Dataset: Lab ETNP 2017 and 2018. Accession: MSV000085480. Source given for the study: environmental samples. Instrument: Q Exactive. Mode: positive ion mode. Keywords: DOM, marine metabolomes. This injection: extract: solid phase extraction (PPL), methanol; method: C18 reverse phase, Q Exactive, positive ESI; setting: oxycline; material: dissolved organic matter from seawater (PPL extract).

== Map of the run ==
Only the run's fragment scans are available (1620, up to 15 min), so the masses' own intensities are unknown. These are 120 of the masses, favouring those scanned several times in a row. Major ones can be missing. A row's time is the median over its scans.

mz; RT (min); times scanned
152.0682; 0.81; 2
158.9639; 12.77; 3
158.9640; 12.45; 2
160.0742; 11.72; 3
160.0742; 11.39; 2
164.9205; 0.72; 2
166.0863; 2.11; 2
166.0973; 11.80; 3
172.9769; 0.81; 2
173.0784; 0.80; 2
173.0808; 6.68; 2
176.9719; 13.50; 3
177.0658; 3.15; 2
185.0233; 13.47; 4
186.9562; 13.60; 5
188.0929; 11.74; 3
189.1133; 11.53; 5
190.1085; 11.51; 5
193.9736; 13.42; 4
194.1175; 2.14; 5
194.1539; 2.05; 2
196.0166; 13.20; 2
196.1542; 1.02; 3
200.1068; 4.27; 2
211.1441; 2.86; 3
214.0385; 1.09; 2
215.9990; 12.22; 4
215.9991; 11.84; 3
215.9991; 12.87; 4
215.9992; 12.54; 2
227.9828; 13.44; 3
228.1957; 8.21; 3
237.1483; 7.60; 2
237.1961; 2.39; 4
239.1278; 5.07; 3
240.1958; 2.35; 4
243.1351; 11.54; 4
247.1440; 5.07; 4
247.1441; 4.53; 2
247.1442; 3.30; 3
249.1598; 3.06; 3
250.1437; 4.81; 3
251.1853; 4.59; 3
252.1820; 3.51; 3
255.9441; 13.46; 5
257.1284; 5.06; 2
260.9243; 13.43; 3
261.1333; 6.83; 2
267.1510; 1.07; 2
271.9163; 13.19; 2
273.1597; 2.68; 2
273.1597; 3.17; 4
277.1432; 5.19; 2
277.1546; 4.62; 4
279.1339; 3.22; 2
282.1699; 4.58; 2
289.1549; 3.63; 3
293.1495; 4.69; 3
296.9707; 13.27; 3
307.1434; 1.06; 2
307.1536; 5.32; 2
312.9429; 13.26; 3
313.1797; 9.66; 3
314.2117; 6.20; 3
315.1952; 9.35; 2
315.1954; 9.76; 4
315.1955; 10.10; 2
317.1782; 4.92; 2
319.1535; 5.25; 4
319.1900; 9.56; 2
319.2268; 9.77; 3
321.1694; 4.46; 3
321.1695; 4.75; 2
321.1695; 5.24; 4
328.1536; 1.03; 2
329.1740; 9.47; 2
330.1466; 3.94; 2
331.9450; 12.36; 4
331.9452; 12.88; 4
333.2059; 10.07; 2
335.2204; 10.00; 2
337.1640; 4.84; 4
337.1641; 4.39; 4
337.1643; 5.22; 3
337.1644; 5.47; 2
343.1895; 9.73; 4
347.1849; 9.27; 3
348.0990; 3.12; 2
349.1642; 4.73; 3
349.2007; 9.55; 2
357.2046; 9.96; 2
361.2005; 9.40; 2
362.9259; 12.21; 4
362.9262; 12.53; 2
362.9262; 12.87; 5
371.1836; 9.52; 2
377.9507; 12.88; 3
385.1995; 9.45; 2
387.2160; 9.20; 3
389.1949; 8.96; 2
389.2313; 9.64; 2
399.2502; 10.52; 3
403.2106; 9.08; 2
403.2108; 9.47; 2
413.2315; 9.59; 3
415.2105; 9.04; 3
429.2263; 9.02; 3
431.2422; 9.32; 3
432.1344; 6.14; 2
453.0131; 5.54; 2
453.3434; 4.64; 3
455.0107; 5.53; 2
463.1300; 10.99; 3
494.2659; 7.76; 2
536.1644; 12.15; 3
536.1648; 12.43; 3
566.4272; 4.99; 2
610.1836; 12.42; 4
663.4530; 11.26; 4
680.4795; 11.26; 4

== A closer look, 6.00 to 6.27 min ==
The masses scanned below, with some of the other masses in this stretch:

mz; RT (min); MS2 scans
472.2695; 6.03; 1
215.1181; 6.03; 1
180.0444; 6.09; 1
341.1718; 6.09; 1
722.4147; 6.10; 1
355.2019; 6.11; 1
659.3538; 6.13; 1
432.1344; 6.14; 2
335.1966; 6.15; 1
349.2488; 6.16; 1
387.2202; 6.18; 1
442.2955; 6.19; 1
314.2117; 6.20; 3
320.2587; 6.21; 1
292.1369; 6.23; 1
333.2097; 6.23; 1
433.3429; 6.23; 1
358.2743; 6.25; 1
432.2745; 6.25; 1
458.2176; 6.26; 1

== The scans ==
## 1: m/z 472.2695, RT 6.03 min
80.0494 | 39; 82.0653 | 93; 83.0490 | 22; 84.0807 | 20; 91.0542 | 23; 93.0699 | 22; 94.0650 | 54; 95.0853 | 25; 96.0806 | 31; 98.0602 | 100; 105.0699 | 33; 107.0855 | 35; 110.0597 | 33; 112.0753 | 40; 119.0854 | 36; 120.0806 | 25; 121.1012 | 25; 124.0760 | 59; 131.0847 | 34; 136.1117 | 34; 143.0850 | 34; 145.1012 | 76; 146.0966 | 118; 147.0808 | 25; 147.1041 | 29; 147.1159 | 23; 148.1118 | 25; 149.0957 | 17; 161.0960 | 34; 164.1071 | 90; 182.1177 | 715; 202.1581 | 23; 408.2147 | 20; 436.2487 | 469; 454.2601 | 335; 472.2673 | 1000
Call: The ion is C27H38NO6+. (p = 0.99).
Peak formulas, by exact mass:
  472.2673: precursor
  454.2601: C27H36NO5+ loss of H2O
  436.2487: C27H34NO4+ loss of 2 H2O
  182.1177: C10H16NO2+
  164.1071: C10H14NO+
  161.0960: C11H13O+
  146.0966: C10H12N+
  145.1012: C11H13+
  143.0850: C11H11+
  136.1117: C9H14N+
  131.0847: C10H11+
  124.0760: C7H10NO+
  119.0854: C9H11+
  112.0753: C6H10NO+
  110.0597: C6H8NO+
  107.0855: C8H11+
  105.0699: C8H9+
  98.0602: C5H8NO+
  96.0806: C6H10N+
  94.0650: C6H8N+
  82.0653: C5H8N+
  80.0494: C5H6N+

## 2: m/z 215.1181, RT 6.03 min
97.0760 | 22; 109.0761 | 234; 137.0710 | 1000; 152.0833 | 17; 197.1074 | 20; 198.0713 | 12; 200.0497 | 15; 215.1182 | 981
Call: Ion C13H15N2O+, likely [M+H]+ of C13H14N2O; structure open. (p = 0.94).
Chance of each structure for C13H14N2O [M+H]+:
  Butrepyrazinone, Cc1nc(Cc2ccccc2)c(=O)[nH]c1C, p=36%
  6-benzyl-3,5-dimethyl-1H-pyrazin-2-one, Cc1nc(C)c(=O)[nH]c1Cc1ccccc1, p=4%
  none of these, p=60%
Peak formulas, by exact mass:
  215.1182: precursor
  137.0710: C7H9N2O+ loss of C6H6
  109.0761: C6H9N2+

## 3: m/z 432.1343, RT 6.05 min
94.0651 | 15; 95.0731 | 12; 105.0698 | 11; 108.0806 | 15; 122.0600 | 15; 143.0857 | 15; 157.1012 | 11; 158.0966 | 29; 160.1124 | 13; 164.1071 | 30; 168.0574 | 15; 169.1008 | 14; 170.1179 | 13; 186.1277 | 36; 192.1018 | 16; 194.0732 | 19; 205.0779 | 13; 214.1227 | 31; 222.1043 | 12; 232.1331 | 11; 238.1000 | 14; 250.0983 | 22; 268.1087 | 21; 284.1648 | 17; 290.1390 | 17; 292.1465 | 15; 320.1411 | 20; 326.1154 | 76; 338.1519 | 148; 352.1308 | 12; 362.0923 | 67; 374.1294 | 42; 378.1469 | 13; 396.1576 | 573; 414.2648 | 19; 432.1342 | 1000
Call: Neutral losses: HCl to 396.1576. Fragments with one fitting formula: 164.1071 C10H14NO+, 158.0966 C11H12N+. Formula candidates: C24H24ClNNaO3+, score 0.33.

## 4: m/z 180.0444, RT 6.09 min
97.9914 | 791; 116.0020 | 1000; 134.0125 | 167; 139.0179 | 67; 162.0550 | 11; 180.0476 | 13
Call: Reads as calcium adduct ion (CaC6H10N3O+). (p = 0.90)

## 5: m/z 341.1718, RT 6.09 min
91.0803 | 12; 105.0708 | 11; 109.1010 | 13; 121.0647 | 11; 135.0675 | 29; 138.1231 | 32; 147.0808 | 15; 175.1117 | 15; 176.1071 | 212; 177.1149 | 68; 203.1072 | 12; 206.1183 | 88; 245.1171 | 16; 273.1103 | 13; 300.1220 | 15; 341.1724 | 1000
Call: Fragments with one fitting formula: 121.0647 C8H9O+, 109.1010 C8H13+.

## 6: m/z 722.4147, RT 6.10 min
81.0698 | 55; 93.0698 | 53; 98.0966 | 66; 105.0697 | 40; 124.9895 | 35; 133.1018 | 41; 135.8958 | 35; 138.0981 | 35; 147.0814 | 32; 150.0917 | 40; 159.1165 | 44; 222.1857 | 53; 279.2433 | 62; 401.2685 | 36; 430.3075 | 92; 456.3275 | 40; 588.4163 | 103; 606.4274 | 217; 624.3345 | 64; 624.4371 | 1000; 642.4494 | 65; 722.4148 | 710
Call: Neutral losses: H3PO4 to 624.4371. Fragments with one fitting formula: 98.0966 C6H12N+, 93.0698 C7H9+, 81.0698 C6H9+.

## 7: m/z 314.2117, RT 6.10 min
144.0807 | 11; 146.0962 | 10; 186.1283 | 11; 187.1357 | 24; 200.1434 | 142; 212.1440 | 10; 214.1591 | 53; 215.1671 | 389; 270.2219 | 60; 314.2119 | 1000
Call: Ion formula probably C20H28NO2+. This scan alone may not settle the call. (p = 0.83).
Peak formulas, by exact mass:
  314.2119: precursor
  270.2219: C19H28N+ loss of CO2
  215.1671: C15H21N+•
  214.1591: C15H20N+
  200.1434: C14H18N+

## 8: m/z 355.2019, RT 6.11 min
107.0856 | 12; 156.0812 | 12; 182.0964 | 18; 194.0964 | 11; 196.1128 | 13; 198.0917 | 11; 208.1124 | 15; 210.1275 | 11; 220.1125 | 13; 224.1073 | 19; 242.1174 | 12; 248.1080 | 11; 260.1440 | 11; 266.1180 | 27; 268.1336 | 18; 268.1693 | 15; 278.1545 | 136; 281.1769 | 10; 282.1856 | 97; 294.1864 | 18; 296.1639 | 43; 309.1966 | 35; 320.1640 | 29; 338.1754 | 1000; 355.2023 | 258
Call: The ion is C21H27N2O3+. (p = 1.00).
Peak formulas, by exact mass:
  355.2023: precursor
  338.1754: C21H24NO3+ loss of NH3
  296.1639: C19H22NO2+ loss of C2H5NO
  282.1856: C19H24NO+ loss of C2H3NO2
  278.1545: C19H20NO+ loss of C2H7NO2

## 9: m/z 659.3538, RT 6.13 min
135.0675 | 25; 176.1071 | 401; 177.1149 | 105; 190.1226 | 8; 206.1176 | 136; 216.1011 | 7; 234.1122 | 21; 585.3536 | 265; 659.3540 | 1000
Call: Neutral losses: C2H2O3 to 585.3536. Formula candidates: C35H51N2O10+, score 0.24.

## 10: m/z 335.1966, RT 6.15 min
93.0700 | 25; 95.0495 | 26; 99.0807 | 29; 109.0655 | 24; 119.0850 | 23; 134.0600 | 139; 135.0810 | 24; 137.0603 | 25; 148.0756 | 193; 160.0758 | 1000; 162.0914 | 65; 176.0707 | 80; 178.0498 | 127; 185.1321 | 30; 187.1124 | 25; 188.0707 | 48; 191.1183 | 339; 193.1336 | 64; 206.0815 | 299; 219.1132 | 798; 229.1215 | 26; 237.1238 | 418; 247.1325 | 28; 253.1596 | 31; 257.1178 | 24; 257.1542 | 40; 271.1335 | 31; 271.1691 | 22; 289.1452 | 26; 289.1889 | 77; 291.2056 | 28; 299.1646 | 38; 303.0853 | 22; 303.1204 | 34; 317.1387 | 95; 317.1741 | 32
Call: Ion C18H27N2O4+, likely [M+H]+ of C18H26N2O4; structure open. (p = 0.95).
Peak formulas, by exact mass:
  237.1238: C12H17N2O3+ loss of C6H10O
  219.1132: C12H15N2O2+
  206.0815: C11H12NO3+
  193.1336: C11H17N2O+
  191.1183: C11H15N2O+
  188.0707: C11H10NO2+
  178.0498: C9H8NO3+
  176.0707: C10H10NO2+
  162.0914: C10H12NO+
  160.0758: C10H10NO+
  148.0756: C9H10NO+
  134.0600: C8H8NO+

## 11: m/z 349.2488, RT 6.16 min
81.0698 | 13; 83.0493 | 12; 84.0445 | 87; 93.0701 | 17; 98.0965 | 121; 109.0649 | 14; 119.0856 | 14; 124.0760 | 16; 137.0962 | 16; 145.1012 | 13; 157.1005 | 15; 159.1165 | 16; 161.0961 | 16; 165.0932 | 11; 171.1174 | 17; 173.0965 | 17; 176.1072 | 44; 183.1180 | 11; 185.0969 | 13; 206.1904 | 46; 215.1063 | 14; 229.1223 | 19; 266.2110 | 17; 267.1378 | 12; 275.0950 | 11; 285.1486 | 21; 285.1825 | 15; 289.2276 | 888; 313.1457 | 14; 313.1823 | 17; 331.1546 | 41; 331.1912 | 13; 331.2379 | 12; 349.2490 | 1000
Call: Ion formula probably C20H33N2O3+. (p = 0.68).
Peak formulas, by exact mass:
  349.2490: precursor
  289.2276: C18H29N2O+ loss of C2H4O2
  206.1904: C14H24N+
  176.1072: C11H14NO+
  98.0965: C6H12N+
  84.0445: C4H6NO+

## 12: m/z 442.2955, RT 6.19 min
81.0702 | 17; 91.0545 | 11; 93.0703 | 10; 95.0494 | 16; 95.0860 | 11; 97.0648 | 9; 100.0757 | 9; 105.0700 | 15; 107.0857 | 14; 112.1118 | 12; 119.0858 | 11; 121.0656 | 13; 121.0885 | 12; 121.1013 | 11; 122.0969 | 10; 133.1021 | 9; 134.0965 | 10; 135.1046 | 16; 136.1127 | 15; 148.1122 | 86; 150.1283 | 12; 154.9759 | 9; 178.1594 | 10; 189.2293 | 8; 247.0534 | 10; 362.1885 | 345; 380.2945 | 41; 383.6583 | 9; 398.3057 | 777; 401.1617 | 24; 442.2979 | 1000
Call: Neutral losses: CO2 to 398.3057. Fragments with one fitting formula: 148.1122 C10H14N+. Formula candidates: C27H40NO4+, score 0.47.

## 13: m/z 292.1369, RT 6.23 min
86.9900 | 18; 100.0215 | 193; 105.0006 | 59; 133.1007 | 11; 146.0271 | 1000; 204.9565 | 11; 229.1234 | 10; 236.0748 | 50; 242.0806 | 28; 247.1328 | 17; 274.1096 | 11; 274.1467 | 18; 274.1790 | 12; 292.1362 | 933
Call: Formula candidates: C16H22NO2S+, score 0.64. If right, neutral C16H21NO2S, [M+H]+. If C16H22NO2S+: fragment formulas: 236.0748 C12H14NO2S+, 146.0271 C5H8NO2S+, 105.0006 C3H5O2S+, 100.0215 C4H6NS+.

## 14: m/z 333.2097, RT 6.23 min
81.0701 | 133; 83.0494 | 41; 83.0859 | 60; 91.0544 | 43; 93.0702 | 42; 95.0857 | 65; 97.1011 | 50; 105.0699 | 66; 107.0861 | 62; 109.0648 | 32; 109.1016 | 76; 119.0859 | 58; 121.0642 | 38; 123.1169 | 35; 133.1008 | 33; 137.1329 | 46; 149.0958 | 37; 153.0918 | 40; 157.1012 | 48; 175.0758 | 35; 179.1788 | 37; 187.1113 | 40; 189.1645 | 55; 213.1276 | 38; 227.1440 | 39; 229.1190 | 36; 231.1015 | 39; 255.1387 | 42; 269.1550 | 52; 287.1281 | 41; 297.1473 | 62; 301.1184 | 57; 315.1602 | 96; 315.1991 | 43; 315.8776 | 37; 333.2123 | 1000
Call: Neutral losses: H2O to 315.1991. Fragments with one fitting formula: 157.1012 C12H13+, 137.1329 C10H17+, 133.1008 C10H13+, 123.1169 C9H15+, 119.0859 C9H11+, 109.1016 C8H13+, 109.0648 C7H9O+, 107.0861 C8H11+, 105.0699 C8H9+, 97.1011 C7H13+, 95.0857 C7H11+, 93.0702 C7H9+, 91.0544 C7H7+, 83.0859 C6H11+, 83.0494 C5H7O+, 81.0701 C6H9+.

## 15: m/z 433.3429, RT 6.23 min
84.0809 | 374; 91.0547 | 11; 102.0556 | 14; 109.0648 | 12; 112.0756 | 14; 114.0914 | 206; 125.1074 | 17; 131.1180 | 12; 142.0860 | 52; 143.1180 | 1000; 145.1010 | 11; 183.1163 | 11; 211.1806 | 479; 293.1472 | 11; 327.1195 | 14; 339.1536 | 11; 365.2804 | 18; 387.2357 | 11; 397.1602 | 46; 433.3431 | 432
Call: Ion formula probably C26H45N2O3+. (p = 0.64).
Peak formulas, by exact mass:
  433.3431: precursor
  211.1806: C12H23N2O+
  143.1180: C7H15N2O+
  142.0860: C7H12NO2+
  114.0914: C6H12NO+
  84.0809: C5H10N+

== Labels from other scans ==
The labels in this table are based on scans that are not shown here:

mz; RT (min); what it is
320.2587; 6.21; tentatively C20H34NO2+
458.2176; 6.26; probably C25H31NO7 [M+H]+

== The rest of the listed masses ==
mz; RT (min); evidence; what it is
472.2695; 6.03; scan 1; C27H38NO6+
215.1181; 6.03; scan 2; probably C13H14N2O [M+H]+
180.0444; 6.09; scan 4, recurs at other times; probably a calcium adduct ion (perhaps background, or a peak's tail)
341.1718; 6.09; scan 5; unassigned
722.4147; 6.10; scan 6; unassigned
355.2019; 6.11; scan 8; C21H27N2O3+
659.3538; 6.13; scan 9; unassigned
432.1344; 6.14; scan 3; unassigned
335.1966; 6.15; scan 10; probably C18H26N2O4 [M+H]+
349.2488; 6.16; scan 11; tentatively C20H33N2O3+
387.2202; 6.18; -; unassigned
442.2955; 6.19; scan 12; unassigned
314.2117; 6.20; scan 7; tentatively C20H28NO2+
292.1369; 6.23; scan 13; unassigned
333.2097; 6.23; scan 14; unassigned
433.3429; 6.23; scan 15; tentatively C26H45N2O3+
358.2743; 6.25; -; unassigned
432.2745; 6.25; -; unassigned